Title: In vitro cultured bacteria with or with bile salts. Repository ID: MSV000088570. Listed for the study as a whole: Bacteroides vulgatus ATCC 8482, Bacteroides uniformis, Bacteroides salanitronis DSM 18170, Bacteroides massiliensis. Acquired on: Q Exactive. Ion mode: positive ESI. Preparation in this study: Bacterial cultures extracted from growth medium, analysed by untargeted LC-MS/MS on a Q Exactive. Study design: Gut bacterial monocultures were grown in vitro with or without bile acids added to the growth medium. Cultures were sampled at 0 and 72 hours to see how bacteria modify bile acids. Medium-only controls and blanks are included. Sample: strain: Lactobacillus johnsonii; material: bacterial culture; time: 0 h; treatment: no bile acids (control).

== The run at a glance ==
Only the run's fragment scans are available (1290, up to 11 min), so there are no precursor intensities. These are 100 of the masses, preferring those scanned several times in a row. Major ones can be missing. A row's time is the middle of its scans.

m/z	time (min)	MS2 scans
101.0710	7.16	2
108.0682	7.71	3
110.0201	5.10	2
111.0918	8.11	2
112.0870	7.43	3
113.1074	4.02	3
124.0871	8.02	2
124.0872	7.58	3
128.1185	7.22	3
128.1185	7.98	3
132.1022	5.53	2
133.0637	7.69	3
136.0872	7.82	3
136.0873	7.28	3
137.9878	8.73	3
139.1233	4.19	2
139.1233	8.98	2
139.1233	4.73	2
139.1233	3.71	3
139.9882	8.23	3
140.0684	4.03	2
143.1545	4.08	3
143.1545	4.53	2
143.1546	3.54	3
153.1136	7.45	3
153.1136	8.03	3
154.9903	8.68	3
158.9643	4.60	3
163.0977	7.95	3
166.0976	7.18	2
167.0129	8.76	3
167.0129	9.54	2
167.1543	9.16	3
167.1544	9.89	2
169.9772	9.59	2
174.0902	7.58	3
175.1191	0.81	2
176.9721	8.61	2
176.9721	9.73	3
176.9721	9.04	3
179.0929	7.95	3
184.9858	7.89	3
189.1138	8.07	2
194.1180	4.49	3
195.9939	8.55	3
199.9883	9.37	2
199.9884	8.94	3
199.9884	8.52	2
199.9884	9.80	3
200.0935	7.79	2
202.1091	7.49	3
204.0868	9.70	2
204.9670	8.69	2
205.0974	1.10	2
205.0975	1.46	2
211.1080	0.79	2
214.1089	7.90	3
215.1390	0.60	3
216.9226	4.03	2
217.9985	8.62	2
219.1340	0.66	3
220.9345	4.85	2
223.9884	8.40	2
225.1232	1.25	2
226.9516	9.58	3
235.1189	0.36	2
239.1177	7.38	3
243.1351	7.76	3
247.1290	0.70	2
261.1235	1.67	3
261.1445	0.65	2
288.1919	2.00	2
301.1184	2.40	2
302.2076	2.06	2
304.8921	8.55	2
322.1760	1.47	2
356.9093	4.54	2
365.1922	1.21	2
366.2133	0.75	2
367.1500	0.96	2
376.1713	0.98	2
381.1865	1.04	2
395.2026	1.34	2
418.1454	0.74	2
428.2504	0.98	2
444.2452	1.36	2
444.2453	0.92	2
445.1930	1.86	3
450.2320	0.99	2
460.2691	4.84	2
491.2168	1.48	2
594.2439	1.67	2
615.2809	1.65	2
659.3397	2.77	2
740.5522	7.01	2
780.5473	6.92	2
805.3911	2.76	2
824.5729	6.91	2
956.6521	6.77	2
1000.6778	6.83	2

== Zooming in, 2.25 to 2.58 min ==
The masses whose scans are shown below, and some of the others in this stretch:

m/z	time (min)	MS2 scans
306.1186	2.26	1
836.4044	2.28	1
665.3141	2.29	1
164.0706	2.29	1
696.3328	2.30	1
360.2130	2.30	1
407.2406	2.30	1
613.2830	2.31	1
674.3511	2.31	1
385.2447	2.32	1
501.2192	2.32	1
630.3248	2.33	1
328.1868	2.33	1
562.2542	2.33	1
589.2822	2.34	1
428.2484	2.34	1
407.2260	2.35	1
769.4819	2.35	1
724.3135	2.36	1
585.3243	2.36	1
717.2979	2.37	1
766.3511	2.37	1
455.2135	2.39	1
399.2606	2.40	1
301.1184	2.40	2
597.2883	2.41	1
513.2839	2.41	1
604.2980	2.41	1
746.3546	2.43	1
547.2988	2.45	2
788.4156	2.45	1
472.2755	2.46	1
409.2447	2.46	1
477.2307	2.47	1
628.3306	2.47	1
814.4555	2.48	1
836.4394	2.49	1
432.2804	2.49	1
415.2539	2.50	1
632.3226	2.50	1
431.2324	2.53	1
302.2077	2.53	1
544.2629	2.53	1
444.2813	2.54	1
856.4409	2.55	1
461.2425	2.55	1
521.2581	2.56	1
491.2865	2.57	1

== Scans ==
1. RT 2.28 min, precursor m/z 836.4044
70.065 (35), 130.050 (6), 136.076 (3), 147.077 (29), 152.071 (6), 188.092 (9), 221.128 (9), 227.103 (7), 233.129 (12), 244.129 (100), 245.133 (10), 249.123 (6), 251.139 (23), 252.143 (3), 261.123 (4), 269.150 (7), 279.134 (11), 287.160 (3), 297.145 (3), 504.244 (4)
Tentative composition C38H58N7O14+.
Assigned peaks: 279.134 = C14H19N2O4+; 269.150 = C13H21N2O4+; 261.123 = C14H17N2O3+; 251.139 = C13H19N2O3+; 249.123 = C13H17N2O3+; 244.129 = C10H18N3O4+; 233.129 = C13H17N2O2+; 227.103 = C10H15N2O4+; 221.128 = C12H17N2O2+; 188.092 = C8H14NO4+; 152.071 = C8H10NO2+; 147.077 = C5H11N2O3+; 130.050 = C5H8NO3+; 70.065 = C4H8N+

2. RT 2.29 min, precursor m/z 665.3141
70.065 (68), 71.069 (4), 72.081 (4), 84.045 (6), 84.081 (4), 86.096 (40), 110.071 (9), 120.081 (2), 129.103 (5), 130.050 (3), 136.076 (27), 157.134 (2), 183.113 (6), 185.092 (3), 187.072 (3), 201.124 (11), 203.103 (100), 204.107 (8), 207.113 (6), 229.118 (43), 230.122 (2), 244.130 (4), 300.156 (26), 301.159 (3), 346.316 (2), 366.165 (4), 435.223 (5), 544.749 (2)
C30H45N6O11+; most likely C30H44N6O11 as [M+H]+. No structure assigned. Class: Polypeptides.
Candidates for C30H44N6O11 [M+H]+, with the chance of each: CC(C)CC(N)C(=O)NC(CC(=O)O)C(=O)NC(C)C(=O)NC(Cc1ccc(O)cc1)C(=O)N1CCCC1C(=O)NC(CO)C(=O)O (in silico), p=0.14; other, p=0.86
Assigned peaks: 300.156 = C13H22N3O5+; 244.130 = C10H18N3O4+; 229.118 = C10H17N2O4+; 207.113 = C11H15N2O2+; 203.103 = C8H15N2O4+; 201.124 = C9H17N2O3+; 183.113 = C9H15N2O2+; 136.076 = C8H10NO+; 129.103 = C6H13N2O+; 110.071 = C5H8N3+; 86.096 = C5H12N+; 84.081 = C5H10N+; 84.045 = C4H6NO+; 72.081 = C4H10N+; 70.065 = C4H8N+

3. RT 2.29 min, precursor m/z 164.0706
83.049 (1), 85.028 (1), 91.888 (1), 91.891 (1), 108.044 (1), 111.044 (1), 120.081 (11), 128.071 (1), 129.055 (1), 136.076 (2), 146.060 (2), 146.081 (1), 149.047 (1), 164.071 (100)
C9H10NO2+; most likely C9H9NO2 as [M+H]+. No structure assigned.
Assigned peaks: 164.071 = precursor; 146.060 = C9H8NO+ loss of H2O; 136.076 = C8H10NO+ loss of CO; 120.081 = C8H10N+ loss of CO2; 111.044 = C6H7O2+ loss of C3H3N; 108.044 = C6H6NO+ loss of C3H4O; 85.028 = C4H5O2+ loss of C5H5N; 83.049 = C5H7O+ loss of C4H3NO

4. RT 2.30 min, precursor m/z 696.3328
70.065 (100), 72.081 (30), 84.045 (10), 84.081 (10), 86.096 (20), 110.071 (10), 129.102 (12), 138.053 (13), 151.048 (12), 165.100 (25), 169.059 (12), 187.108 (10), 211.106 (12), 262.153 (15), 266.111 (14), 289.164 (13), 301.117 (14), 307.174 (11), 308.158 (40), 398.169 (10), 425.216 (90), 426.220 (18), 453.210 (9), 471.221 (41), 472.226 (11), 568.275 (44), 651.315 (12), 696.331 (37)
[M+Na]+ of C32H47N7O9; a weak lead is CC(N)C(=O)NC(C(=O)N1CCCC1C(=O)NC(Cc1ccc(O)cc1)C(=O)N1CCCC1C(=O)NC(CCC(N)=O)C(=O)O)C(C)C or something close to it.
Assigned peaks: 696.331 = precursor; 308.158 = C13H23N3NaO4+; 307.174 = C13H24N4NaO3+; 289.164 = C13H22N4NaO2+; 266.111 = C10H17N3NaO4+; 262.153 = C12H21N3NaO2+; 211.106 = C8H16N2NaO3+; 187.108 = C8H15N2O3+; 169.059 = C5H10N2NaO3+; 165.100 = C7H14N2NaO+; 151.048 = C5H8N2NaO2+; 129.102 = C6H13N2O+; 110.071 = C5H8N3+; 86.096 = C5H12N+; 84.081 = C5H10N+; 84.045 = C4H6NO+; 72.081 = C4H10N+; 70.065 = C4H8N+

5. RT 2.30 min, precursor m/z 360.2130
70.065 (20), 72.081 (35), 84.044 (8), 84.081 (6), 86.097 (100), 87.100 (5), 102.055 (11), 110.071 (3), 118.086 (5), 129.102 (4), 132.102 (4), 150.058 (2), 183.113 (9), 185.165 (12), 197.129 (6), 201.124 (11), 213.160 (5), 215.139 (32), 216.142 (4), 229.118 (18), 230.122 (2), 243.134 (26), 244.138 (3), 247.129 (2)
C16H30N3O6+; most likely C16H29N3O6 as [M+H]+. No structure assigned.
Candidates for C16H29N3O6 [M+H]+, with the chance of each: Ile-Glu-Val, CCC(C)C(N)C(=O)NC(CCC(=O)O)C(=O)NC(C(=O)O)C(C)C, p=0.43; Leu-Glu-Val, CC(C)CC(N)C(=O)NC(CCC(=O)O)C(=O)NC(C(=O)O)C(C)C, p=0.09; other, p=0.48
Assigned peaks: 243.134 = C11H19N2O4+ loss of C5H11NO2; 229.118 = C10H17N2O4+ loss of C6H13NO2; 215.139 = C10H19N2O3+ loss of C6H11NO3; 213.160 = C11H21N2O2+ loss of C5H9NO4; 201.124 = C9H17N2O3+ loss of C7H13NO3; 197.129 = C10H17N2O2+ loss of C6H13NO4; 185.165 = C10H21N2O+ loss of C6H9NO5; 183.113 = C9H15N2O2+ loss of C7H15NO4; 132.102 = C6H14NO2+; 118.086 = C5H12NO2+; 102.055 = C4H8NO2+; 86.097 = C5H12N+; 84.081 = C5H10N+; 84.044 = C4H6NO+; 72.081 = C4H10N+; 70.065 = C4H8N+

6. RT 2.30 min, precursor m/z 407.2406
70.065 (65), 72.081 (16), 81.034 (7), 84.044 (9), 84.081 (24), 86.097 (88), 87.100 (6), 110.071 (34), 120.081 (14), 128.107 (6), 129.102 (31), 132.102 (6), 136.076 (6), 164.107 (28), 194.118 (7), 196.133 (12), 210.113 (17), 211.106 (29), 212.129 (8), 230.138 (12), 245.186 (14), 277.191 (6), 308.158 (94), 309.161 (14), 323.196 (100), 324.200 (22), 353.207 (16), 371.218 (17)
By mass alone: 164.107 C10H14NO+, 136.076 C8H10NO+, 132.102 C6H14NO2+, 129.102 C6H13N2O+, 128.107 C7H14NO+, 120.081 C8H10N+, 110.071 C5H8N3+, 86.097 C5H12N+, 84.081 C5H10N+, 84.044 C4H6NO+, 81.034 C5H5O+, 72.081 C4H10N+, 70.065 C4H8N+. Possible markers: 110.071 (histidine immonium), 86.097 (leucine or isoleucine immonium), 84.081 (lysine or pipecolate immonium).

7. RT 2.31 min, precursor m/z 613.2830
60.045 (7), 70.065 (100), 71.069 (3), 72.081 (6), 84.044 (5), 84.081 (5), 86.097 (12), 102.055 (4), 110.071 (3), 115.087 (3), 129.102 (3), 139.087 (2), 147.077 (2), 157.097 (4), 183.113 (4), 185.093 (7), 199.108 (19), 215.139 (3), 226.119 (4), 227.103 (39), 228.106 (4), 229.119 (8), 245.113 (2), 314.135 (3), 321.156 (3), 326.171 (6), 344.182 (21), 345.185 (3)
Tentative composition C26H41N6O11+.
Assigned peaks: 344.182 = C15H26N3O6+; 326.171 = C15H24N3O5+; 229.119 = C10H17N2O4+; 227.103 = C10H15N2O4+; 199.108 = C9H15N2O3+; 185.093 = C8H13N2O3+; 157.097 = C7H13N2O2+; 102.055 = C4H8NO2+; 86.097 = C5H12N+; 84.081 = C5H10N+; 84.044 = C4H6NO+; 72.081 = C4H10N+; 70.065 = C4H8N+; 60.045 = C2H6NO+

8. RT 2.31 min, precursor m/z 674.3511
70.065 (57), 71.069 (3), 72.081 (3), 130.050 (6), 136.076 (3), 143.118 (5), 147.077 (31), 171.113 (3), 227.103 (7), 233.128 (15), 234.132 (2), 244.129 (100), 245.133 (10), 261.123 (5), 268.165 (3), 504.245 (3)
Elutes with scan 4, and together they fit one molecule, C32H47N7O9, as [M+Na]+ there and [M+H]+ here. [M+H]+ of C32H47N7O9; a weak lead is CC(N)C(=O)NC(C(=O)N1CCCC1C(=O)NC(Cc1ccc(O)cc1)C(=O)N1CCCC1C(=O)NC(CCC(N)=O)C(=O)O)C(C)C or something close to it. Class: Carboxylic acids and derivatives.
Assigned peaks: 261.123 = C14H17N2O3+; 244.129 = C10H18N3O4+; 233.128 = C13H17N2O2+; 227.103 = C10H15N2O4+; 147.077 = C5H11N2O3+; 143.118 = C7H15N2O+; 130.050 = C5H8NO3+; 70.065 = C4H8N+

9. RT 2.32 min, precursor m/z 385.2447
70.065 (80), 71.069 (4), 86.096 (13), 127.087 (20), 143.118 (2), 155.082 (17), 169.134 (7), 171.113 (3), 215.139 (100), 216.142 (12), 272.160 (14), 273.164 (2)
C18H33N4O5+; most likely C18H32N4O5 as [M+H]+. No structure assigned. Class: Polypeptides.
Candidates for C18H32N4O5 [M+H]+, with the chance of each: CC(C)CC(N)C(=O)NCC(=O)N1CCCC1C(=O)NC(C(=O)O)C(C)C (in silico), p=0.11; CCC(C)C(N)C(=O)NCC(=O)N1CCCC1C(=O)NC(C(=O)O)C(C)C (in silico), p=0.09; other, p=0.80
Assigned peaks: 272.160 = C12H22N3O4+ loss of C6H11NO; 215.139 = C10H19N2O3+ loss of C8H14N2O2; 169.134 = C9H17N2O+; 155.082 = C7H11N2O2+; 127.087 = C6H11N2O+; 86.096 = C5H12N+; 70.065 = C4H8N+

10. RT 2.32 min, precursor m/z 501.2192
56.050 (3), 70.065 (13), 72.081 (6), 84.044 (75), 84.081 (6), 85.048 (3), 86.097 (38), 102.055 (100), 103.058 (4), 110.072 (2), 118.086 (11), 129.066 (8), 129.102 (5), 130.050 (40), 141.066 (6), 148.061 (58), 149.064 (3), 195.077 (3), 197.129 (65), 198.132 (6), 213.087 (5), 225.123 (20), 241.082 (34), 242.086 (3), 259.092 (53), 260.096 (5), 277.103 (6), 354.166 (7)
C21H33N4O10+; most likely C21H32N4O10 as [M+H]+. No structure assigned.
Candidates for C21H32N4O10 [M+H]+, with the chance of each: CC(C)CC(NC(=O)C1CCC(=O)N1)C(=O)NC(CCC(=O)O)C(=O)NC(CCC(=O)O)C(=O)O (in silico), p=0.13; CCC(C)C(NC(=O)C1CCC(=O)N1)C(=O)NC(CCC(=O)O)C(=O)NC(CCC(=O)O)C(=O)O (in silico), p=0.05; other, p=0.82
Assigned peaks: 354.166 = C16H24N3O6+ loss of C5H9NO4; 277.103 = C10H17N2O7+; 259.092 = C10H15N2O6+; 241.082 = C10H13N2O5+; 225.123 = C11H17N2O3+; 213.087 = C9H13N2O4+; 197.129 = C10H17N2O2+; 148.061 = C5H10NO4+; 141.066 = C6H9N2O2+; 130.050 = C5H8NO3+; 129.102 = C6H13N2O+; 129.066 = C5H9N2O2+; 118.086 = C5H12NO2+; 102.055 = C4H8NO2+; 86.097 = C5H12N+; 84.081 = C5H10N+; 84.044 = C4H6NO+; 72.081 = C4H10N+; 70.065 = C4H8N+

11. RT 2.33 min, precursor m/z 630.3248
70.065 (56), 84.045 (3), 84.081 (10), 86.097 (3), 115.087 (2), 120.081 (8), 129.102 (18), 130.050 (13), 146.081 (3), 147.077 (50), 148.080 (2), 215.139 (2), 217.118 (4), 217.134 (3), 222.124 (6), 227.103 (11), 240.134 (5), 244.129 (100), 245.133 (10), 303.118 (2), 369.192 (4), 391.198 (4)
C30H44N7O8+; most likely C30H43N7O8 as [M+H]+. No structure assigned. Class: Polypeptides.
Candidates for C30H43N7O8 [M+H]+, with the chance of each: NCCCCC(NC(=O)C1CCC(=O)N1)C(=O)NC(Cc1ccccc1)C(=O)N1CCCC1C(=O)NC(CCC(N)=O)C(=O)O (in silico), p=0.23; other, p=0.77
Assigned peaks: 391.198 = C19H27N4O5+; 244.129 = C10H18N3O4+; 240.134 = C11H18N3O3+; 227.103 = C10H15N2O4+; 222.124 = C11H16N3O2+; 217.118 = C9H17N2O4+; 147.077 = C5H11N2O3+; 130.050 = C5H8NO3+; 129.102 = C6H13N2O+; 120.081 = C8H10N+; 84.081 = C5H10N+; 70.065 = C4H8N+

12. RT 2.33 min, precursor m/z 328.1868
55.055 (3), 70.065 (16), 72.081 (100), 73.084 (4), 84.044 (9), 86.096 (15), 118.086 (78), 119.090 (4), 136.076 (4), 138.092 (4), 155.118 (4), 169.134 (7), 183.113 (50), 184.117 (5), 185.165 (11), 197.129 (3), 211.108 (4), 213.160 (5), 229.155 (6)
C15H26N3O5+; most likely C15H25N3O5 as [M+H]+. No structure assigned.
Candidates, with the chance of each: CC(C)C(NC(=O)C(NC(=O)C1CCC(=O)N1)C(C)C)C(=O)O as [M+H]+ (in silico), p=0.19; Glu-Val-Val, CC(C)C(NC(=O)C(NC(=O)C(N)CCC(=O)O)C(C)C)C(=O)O as [M+H-H2O]+, p=0.11; other, p=0.70
Assigned peaks: 229.155 = C11H21N2O3+ loss of C4H5NO2; 213.160 = C11H21N2O2+ loss of C4H5NO3; 211.108 = C10H15N2O3+ loss of C5H11NO2; 185.165 = C10H21N2O+ loss of C5H5NO4; 183.113 = C9H15N2O2+ loss of C6H11NO3; 169.134 = C9H17N2O+ loss of C6H9NO4; 118.086 = C5H12NO2+; 86.096 = C5H12N+; 84.044 = C4H6NO+; 72.081 = C4H10N+; 70.065 = C4H8N+

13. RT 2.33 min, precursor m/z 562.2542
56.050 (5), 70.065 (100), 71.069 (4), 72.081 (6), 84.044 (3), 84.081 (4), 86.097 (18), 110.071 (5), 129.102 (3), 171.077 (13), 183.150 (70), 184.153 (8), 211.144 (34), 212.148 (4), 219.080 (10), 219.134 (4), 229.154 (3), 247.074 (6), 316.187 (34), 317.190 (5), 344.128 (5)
C23H40N5O9S+; most likely C23H39N5O9S as [M+H]+. No structure assigned.
Candidates for C23H39N5O9S [M+H]+, with the chance of each: CSCCC(NC(=O)C(N)CC(=O)O)C(=O)N1CCCC1C(=O)NC(CC(C)C)C(=O)NC(CO)C(=O)O (in silico), p=0.11; other, p=0.89
Assigned peaks: 344.128 = C14H22N3O5S+; 316.187 = C14H26N3O5+; 247.074 = C9H15N2O4S+; 219.134 = C9H19N2O4+; 211.144 = C11H19N2O2+; 183.150 = C10H19N2O+; 171.077 = C7H11N2O3+; 110.071 = C5H8N3+; 86.097 = C5H12N+; 72.081 = C4H10N+; 70.065 = C4H8N+; 56.050 = C3H6N+

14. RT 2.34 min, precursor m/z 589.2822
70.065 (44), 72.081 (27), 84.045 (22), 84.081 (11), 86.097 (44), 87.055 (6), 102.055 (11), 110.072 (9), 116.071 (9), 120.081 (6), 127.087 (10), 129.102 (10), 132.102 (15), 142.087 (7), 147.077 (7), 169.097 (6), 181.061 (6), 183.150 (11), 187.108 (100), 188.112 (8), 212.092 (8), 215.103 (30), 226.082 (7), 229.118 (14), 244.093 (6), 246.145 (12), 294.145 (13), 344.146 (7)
C24H41N6O11+; most likely C24H40N6O11 as [M+H]+. No structure assigned.
Assigned peaks: 344.146 = C14H22N3O7+; 294.145 = C14H20N3O4+; 246.145 = C10H20N3O4+; 244.093 = C9H14N3O5+; 229.118 = C10H17N2O4+; 226.082 = C9H12N3O4+; 215.103 = C9H15N2O4+; 212.092 = C10H14NO4+; 187.108 = C8H15N2O3+; 183.150 = C10H19N2O+; 181.061 = C8H9N2O3+; 169.097 = C8H13N2O2+; 147.077 = C5H11N2O3+; 142.087 = C7H12NO2+; 132.102 = C6H14NO2+; 129.102 = C6H13N2O+; 127.087 = C6H11N2O+; 120.081 = C8H10N+; 116.071 = C5H10NO2+; 110.072 = C5H8N3+; 102.055 = C4H8NO2+; 87.055 = C3H7N2O+; 86.097 = C5H12N+; 84.081 = C5H10N+; 84.045 = C4H6NO+; 72.081 = C4H10N+; 70.065 = C4H8N+

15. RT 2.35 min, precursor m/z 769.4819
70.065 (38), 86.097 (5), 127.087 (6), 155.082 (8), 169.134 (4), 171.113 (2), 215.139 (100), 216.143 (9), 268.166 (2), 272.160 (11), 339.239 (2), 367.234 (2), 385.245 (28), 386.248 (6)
Comes out with scan 9, and together they fit one molecule, C18H32N4O5, as [M+H]+ there and [2M+H]+ here. That would make the ion C36H65N8O10+.
Candidates for C18H32N4O5 [2M+H]+, with the chance of each: CC(C)CC(N)C(=O)NCC(=O)N1CCCC1C(=O)NC(C(=O)O)C(C)C (in silico), p=0.11; CCC(C)C(N)C(=O)NCC(=O)N1CCCC1C(=O)NC(C(=O)O)C(C)C (in silico), p=0.09; other, p=0.80
Assigned peaks: 272.160 = C12H22N3O4+; 215.139 = C10H19N2O3+; 155.082 = C7H11N2O2+; 127.087 = C6H11N2O+; 86.097 = C5H12N+; 70.065 = C4H8N+

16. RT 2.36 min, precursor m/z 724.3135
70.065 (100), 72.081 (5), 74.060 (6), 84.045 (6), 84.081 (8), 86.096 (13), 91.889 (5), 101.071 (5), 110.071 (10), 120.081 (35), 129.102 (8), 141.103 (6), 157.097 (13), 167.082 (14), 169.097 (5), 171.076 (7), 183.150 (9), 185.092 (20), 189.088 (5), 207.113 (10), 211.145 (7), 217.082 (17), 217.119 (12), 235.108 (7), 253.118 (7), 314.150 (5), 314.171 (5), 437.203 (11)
C31H46N7O13+; most likely C31H45N7O13 as [M+H]+. No structure assigned.
Candidates for C31H45N7O13 [M+H]+, with the chance of each: CC(NC(=O)C(CC(=O)O)NC(=O)C(N)C(C)O)C(=O)N1CCCC1C(=O)NC(CO)C(=O)NC(Cc1ccccc1)C(=O)NC(CO)C(=O)O (in silico), p=0.20; other, p=0.80
Assigned peaks: 314.171 = C14H24N3O5+; 314.150 = C17H20N3O3+; 253.118 = C12H17N2O4+; 235.108 = C12H15N2O3+; 217.119 = C9H17N2O4+; 217.082 = C8H13N2O5+; 211.145 = C11H19N2O2+; 207.113 = C11H15N2O2+; 185.092 = C8H13N2O3+; 183.150 = C10H19N2O+; 171.076 = C7H11N2O3+; 169.097 = C8H13N2O2+; 167.082 = C8H11N2O2+; 157.097 = C7H13N2O2+; 141.103 = C7H13N2O+; 129.102 = C6H13N2O+; 120.081 = C8H10N+; 110.071 = C5H8N3+; 101.071 = C4H9N2O+; 86.096 = C5H12N+; 84.081 = C5H10N+; 84.045 = C4H6NO+; 74.060 = C3H8NO+; 72.081 = C4H10N+; 70.065 = C4H8N+

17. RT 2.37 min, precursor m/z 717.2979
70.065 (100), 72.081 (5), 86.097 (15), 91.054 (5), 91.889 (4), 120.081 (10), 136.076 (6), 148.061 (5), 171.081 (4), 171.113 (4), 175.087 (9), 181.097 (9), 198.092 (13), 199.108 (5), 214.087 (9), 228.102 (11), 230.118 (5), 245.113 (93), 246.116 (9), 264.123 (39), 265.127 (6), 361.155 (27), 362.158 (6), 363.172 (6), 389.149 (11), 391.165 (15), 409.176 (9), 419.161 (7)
C34H45N4O13+; most likely C34H44N4O13 as [M+H]+. No structure assigned.
Candidates for C34H44N4O13 [M+H]+, with the chance of each: O=C(O)CCC(NC(=O)C1CCCN1C(=O)C(Cc1ccc(O)cc1)NC(=O)C(Cc1ccccc1)NCC(=O)C(O)C(O)C(O)CO)C(=O)O (in silico), p=0.16; other, p=0.84
Assigned peaks: 419.161 = C24H23N2O5+; 409.176 = C23H25N2O5+; 391.165 = C23H23N2O4+; 389.149 = C23H21N2O4+; 361.155 = C22H21N2O3+; 264.123 = C14H18NO4+; 245.113 = C10H17N2O5+; 230.118 = C14H16NO2+; 228.102 = C14H14NO2+; 214.087 = C13H12NO2+; 199.108 = C9H15N2O3+; 198.092 = C13H12NO+; 181.097 = C9H13N2O2+; 175.087 = C10H11N2O+; 171.113 = C8H15N2O2+; 171.081 = C12H11O+; 148.061 = C5H10NO4+; 136.076 = C8H10NO+; 120.081 = C8H10N+; 91.054 = C7H7+; 86.097 = C5H12N+; 72.081 = C4H10N+; 70.065 = C4H8N+

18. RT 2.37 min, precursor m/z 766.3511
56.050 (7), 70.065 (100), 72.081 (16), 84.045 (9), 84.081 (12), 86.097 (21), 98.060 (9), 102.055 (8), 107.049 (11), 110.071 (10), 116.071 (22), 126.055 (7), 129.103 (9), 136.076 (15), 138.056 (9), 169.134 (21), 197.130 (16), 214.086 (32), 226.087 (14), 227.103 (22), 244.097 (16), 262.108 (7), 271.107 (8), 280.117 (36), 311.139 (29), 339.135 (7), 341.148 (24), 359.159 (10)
C35H52N5O14+; most likely C35H51N5O14 as [M+H]+. No structure assigned.
Candidates for C35H51N5O14 [M+H]+, with the chance of each: CC(C)C(NC(=O)C1CCCN1C(=O)C(Cc1ccc(O)cc1)NCC(=O)C(O)C(O)C(O)CO)C(=O)NC(CCC(=O)O)C(=O)N1CCCC1C(=O)O (in silico), p=0.19; other, p=0.81
Assigned peaks: 339.135 = C19H19N2O4+; 311.139 = C18H19N2O3+; 280.117 = C14H18NO5+; 271.107 = C15H15N2O3+; 262.108 = C14H16NO4+; 244.097 = C14H14NO3+; 227.103 = C10H15N2O4+; 226.087 = C14H12NO2+; 214.086 = C13H12NO2+; 197.130 = C10H17N2O2+; 169.134 = C9H17N2O+; 138.056 = C7H8NO2+; 136.076 = C8H10NO+; 129.103 = C6H13N2O+; 126.055 = C6H8NO2+; 116.071 = C5H10NO2+; 110.071 = C5H8N3+; 107.049 = C7H7O+; 102.055 = C4H8NO2+; 98.060 = C5H8NO+; 86.097 = C5H12N+; 84.081 = C5H10N+; 84.045 = C4H6NO+; 72.081 = C4H10N+; 70.065 = C4H8N+; 56.050 = C3H6N+

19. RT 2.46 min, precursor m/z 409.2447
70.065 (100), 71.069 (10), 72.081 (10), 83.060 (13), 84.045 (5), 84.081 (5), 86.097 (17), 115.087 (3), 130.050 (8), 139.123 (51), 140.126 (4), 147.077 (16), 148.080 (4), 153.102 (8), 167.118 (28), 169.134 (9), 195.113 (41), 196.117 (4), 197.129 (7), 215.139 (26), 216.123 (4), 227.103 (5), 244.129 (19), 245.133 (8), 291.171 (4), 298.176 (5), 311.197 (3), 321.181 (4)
C20H33N4O5+; most likely C20H32N4O5 as [M+H]+. No structure assigned.
Candidates for C20H32N4O5 [M+H]+, with the chance of each: CC(C)C(NC(=O)C1CCCN1C(=O)C1CCCN1C(=O)C1CCCN1)C(=O)O (in silico), p=0.08; CC(C)C(NC(=O)C1CCCN1C(=O)C1CCCN1)C(=O)N1CCCC1C(=O)O (in silico), p=0.05; other, p=0.87
Assigned peaks: 298.176 = C14H24N3O4+ loss of C6H9NO; 244.129 = C10H18N3O4+ loss of C10H15NO; 227.103 = C10H15N2O4+ loss of C10H18N2O; 215.139 = C10H19N2O3+ loss of C10H14N2O2; 197.129 = C10H17N2O2+; 195.113 = C10H15N2O2+; 169.134 = C9H17N2O+; 167.118 = C9H15N2O+; 153.102 = C8H13N2O+; 147.077 = C5H11N2O3+; 139.123 = C8H15N2+; 130.050 = C5H8NO3+; 86.097 = C5H12N+; 84.081 = C5H10N+; 84.045 = C4H6NO+; 83.060 = C4H7N2+; 72.081 = C4H10N+; 70.065 = C4H8N+

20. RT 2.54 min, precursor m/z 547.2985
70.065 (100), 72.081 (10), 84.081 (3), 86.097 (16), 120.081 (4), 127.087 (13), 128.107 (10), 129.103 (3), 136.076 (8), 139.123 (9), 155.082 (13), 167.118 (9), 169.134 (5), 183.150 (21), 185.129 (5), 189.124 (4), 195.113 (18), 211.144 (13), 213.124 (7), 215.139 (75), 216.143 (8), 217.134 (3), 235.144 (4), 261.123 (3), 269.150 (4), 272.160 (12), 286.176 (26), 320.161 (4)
By mass alone: 169.134 C9H17N2O+, 167.118 C9H15N2O+, 155.082 C7H11N2O2+, 139.123 C8H15N2+, 136.076 C8H10NO+, 128.107 C7H14NO+, 127.087 C6H11N2O+, 86.097 C5H12N+, 72.081 C4H10N+, 70.065 C4H8N+. Possible markers: 86.097 (leucine or isoleucine immonium), 70.065 (proline immonium). Formula candidates: C33H43N2O3S+ 0.20.

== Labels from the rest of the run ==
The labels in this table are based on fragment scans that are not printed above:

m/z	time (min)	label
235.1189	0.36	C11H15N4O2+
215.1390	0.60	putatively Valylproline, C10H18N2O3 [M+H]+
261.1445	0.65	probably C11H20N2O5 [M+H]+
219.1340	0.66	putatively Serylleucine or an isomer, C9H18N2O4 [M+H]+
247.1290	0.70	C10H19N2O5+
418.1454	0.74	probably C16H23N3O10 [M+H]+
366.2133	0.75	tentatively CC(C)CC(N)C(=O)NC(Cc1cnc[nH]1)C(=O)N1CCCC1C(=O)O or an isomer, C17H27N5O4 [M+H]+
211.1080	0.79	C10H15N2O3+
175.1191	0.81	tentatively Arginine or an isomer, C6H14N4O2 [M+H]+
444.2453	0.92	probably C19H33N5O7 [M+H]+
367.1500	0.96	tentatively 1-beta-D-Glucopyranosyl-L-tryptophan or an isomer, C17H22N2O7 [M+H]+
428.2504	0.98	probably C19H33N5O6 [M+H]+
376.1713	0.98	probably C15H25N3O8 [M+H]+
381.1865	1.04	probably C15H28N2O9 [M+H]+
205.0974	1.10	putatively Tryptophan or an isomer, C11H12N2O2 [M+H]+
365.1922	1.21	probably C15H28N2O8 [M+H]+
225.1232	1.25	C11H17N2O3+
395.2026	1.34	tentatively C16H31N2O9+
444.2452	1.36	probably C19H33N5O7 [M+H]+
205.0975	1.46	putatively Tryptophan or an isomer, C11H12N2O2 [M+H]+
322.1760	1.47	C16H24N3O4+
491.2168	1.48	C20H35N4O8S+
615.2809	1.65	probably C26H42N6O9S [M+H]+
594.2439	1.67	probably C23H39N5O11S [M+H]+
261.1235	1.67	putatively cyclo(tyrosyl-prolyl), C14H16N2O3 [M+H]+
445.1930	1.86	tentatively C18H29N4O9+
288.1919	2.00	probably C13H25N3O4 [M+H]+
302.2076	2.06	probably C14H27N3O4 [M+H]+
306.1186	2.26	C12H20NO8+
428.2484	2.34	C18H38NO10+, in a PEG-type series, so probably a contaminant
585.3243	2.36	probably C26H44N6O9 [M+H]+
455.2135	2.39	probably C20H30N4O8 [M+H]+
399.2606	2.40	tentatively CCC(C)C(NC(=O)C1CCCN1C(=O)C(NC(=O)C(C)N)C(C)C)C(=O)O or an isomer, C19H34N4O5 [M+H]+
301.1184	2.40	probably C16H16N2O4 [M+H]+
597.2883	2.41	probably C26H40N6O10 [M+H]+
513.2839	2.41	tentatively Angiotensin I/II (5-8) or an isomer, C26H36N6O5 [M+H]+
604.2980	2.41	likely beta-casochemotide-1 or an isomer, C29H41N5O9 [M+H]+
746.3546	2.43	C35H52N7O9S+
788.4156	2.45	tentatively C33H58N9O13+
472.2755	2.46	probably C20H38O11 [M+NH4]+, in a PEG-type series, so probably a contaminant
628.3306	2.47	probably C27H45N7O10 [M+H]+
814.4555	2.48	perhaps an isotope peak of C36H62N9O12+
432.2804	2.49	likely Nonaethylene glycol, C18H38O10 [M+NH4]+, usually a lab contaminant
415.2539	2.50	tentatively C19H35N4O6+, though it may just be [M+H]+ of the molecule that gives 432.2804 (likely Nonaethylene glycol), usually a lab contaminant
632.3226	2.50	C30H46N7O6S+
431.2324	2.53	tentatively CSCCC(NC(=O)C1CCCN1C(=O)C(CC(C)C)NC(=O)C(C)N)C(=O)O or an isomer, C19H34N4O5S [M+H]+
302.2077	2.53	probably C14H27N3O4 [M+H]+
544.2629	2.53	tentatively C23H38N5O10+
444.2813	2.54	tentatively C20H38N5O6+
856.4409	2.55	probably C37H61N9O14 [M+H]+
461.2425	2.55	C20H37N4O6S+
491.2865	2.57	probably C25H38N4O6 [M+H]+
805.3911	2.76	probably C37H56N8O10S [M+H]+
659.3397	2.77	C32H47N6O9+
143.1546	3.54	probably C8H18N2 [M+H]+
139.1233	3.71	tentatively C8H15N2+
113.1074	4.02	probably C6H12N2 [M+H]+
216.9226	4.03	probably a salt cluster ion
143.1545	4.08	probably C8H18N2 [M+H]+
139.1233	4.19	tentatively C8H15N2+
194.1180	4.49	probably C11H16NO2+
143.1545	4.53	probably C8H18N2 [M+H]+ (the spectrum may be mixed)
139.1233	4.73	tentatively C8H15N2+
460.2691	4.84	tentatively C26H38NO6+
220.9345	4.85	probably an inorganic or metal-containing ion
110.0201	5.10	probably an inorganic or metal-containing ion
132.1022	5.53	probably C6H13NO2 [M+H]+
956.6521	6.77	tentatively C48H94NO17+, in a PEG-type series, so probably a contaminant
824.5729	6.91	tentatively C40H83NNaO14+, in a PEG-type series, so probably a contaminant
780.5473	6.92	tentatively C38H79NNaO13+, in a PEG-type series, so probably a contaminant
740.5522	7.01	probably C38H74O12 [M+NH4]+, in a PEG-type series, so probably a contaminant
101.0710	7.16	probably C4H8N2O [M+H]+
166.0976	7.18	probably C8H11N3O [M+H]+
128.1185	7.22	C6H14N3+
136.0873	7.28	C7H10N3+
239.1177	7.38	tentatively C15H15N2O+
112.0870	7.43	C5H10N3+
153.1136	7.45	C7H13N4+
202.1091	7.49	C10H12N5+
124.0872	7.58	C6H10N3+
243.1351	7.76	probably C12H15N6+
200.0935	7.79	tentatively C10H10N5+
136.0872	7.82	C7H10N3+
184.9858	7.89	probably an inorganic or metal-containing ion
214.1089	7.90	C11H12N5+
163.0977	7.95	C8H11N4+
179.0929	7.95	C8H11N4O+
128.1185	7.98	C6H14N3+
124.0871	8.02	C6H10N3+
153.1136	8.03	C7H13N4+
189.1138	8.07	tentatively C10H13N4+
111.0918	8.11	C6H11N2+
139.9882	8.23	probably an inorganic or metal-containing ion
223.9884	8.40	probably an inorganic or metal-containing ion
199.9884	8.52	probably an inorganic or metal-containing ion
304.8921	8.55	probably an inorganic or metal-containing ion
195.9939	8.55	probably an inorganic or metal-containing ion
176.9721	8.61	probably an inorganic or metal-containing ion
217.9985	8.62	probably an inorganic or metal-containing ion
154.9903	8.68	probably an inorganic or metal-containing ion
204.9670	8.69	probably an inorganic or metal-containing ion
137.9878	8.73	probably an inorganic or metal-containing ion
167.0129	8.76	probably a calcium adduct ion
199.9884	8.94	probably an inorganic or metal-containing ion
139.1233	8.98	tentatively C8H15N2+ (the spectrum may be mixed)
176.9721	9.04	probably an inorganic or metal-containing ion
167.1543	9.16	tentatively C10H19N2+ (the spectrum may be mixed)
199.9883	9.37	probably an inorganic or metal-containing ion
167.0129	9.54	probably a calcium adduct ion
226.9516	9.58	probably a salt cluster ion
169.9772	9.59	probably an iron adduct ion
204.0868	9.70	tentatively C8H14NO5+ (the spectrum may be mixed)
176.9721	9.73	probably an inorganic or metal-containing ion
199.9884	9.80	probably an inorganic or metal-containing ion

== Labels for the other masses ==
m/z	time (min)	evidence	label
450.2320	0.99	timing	probably [M+Na]+ of the molecule that gives 428.2504 (C19H33N5O6)
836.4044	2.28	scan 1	tentatively C38H58N7O14+
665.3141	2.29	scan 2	probably C30H44N6O11 [M+H]+
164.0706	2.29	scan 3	probably C9H9NO2 [M+H]+
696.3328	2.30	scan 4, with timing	probably [M+Na]+ of the molecule that gives 674.3511 (C32H47N7O9)
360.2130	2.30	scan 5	probably C16H29N3O6 [M+H]+
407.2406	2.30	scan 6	unassigned
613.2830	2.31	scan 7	tentatively C26H41N6O11+
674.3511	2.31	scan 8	tentatively CC(N)C(=O)NC(C(=O)N1CCCC1C(=O)NC(Cc1ccc(O)cc1)C(=O)N1CCCC1C(=O)NC(CCC(N)=O)C(=O)O)C(C)C or an isomer, C32H47N7O9 [M+H]+
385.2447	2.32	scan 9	probably C18H32N4O5 [M+H]+
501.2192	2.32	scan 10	probably C21H32N4O10 [M+H]+
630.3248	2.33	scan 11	probably C30H43N7O8 [M+H]+
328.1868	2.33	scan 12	probably C15H25N3O5 [M+H]+
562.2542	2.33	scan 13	probably C23H39N5O9S [M+H]+
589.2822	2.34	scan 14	probably C24H40N6O11 [M+H]+
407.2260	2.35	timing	probably [M+Na]+ of the molecule that gives 385.2447 (C18H32N4O5)
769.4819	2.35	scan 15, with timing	probably [2M+H]+ of the molecule that gives 385.2447 (C18H32N4O5)
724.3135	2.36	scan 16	probably C31H45N7O13 [M+H]+
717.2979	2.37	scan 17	probably C34H44N4O13 [M+H]+
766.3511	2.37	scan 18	probably C35H51N5O14 [M+H]+
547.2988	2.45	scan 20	unassigned
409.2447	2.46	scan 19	probably C20H32N4O5 [M+H]+
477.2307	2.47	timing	probably [M+Na]+ of the molecule that gives 472.2755 (C20H38O11), in a PEG-type series, so probably a contaminant
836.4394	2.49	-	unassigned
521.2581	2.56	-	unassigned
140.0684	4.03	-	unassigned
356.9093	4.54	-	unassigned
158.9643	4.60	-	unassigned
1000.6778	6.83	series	likely an ethoxylated polymer, one of a series 44.026 Da apart in neutral mass
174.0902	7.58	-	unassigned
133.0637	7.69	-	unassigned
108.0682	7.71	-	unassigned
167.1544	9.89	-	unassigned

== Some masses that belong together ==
- At 0.98 min, 2 masses probably come from one molecule, C19H33N5O6: 428.2504 [M+H]+ and 450.2320 [M+Na]+.
- At 2.31 min, 2 masses probably come from one molecule, tentatively CC(N)C(=O)NC(C(=O)N1CCCC1C(=O)NC(Cc1ccc(O)cc1)C(=O)N1CCCC1C(=O)NC(CCC(N)=O)C(=O)O)C(C)C or an isomer (C32H47N7O9): 674.3511 [M+H]+ and 696.3328 [M+Na]+.
- At 2.32 min, 3 masses probably come from one molecule, C18H32N4O5: 385.2447 [M+H]+, 407.2260 [M+Na]+ and 769.4819 [2M+H]+.
- At 2.46 min, 2 masses probably come from one molecule, C20H38O11, in a PEG-type series, so probably a contaminant: 472.2755 [M+NH4]+ and 477.2307 [M+Na]+.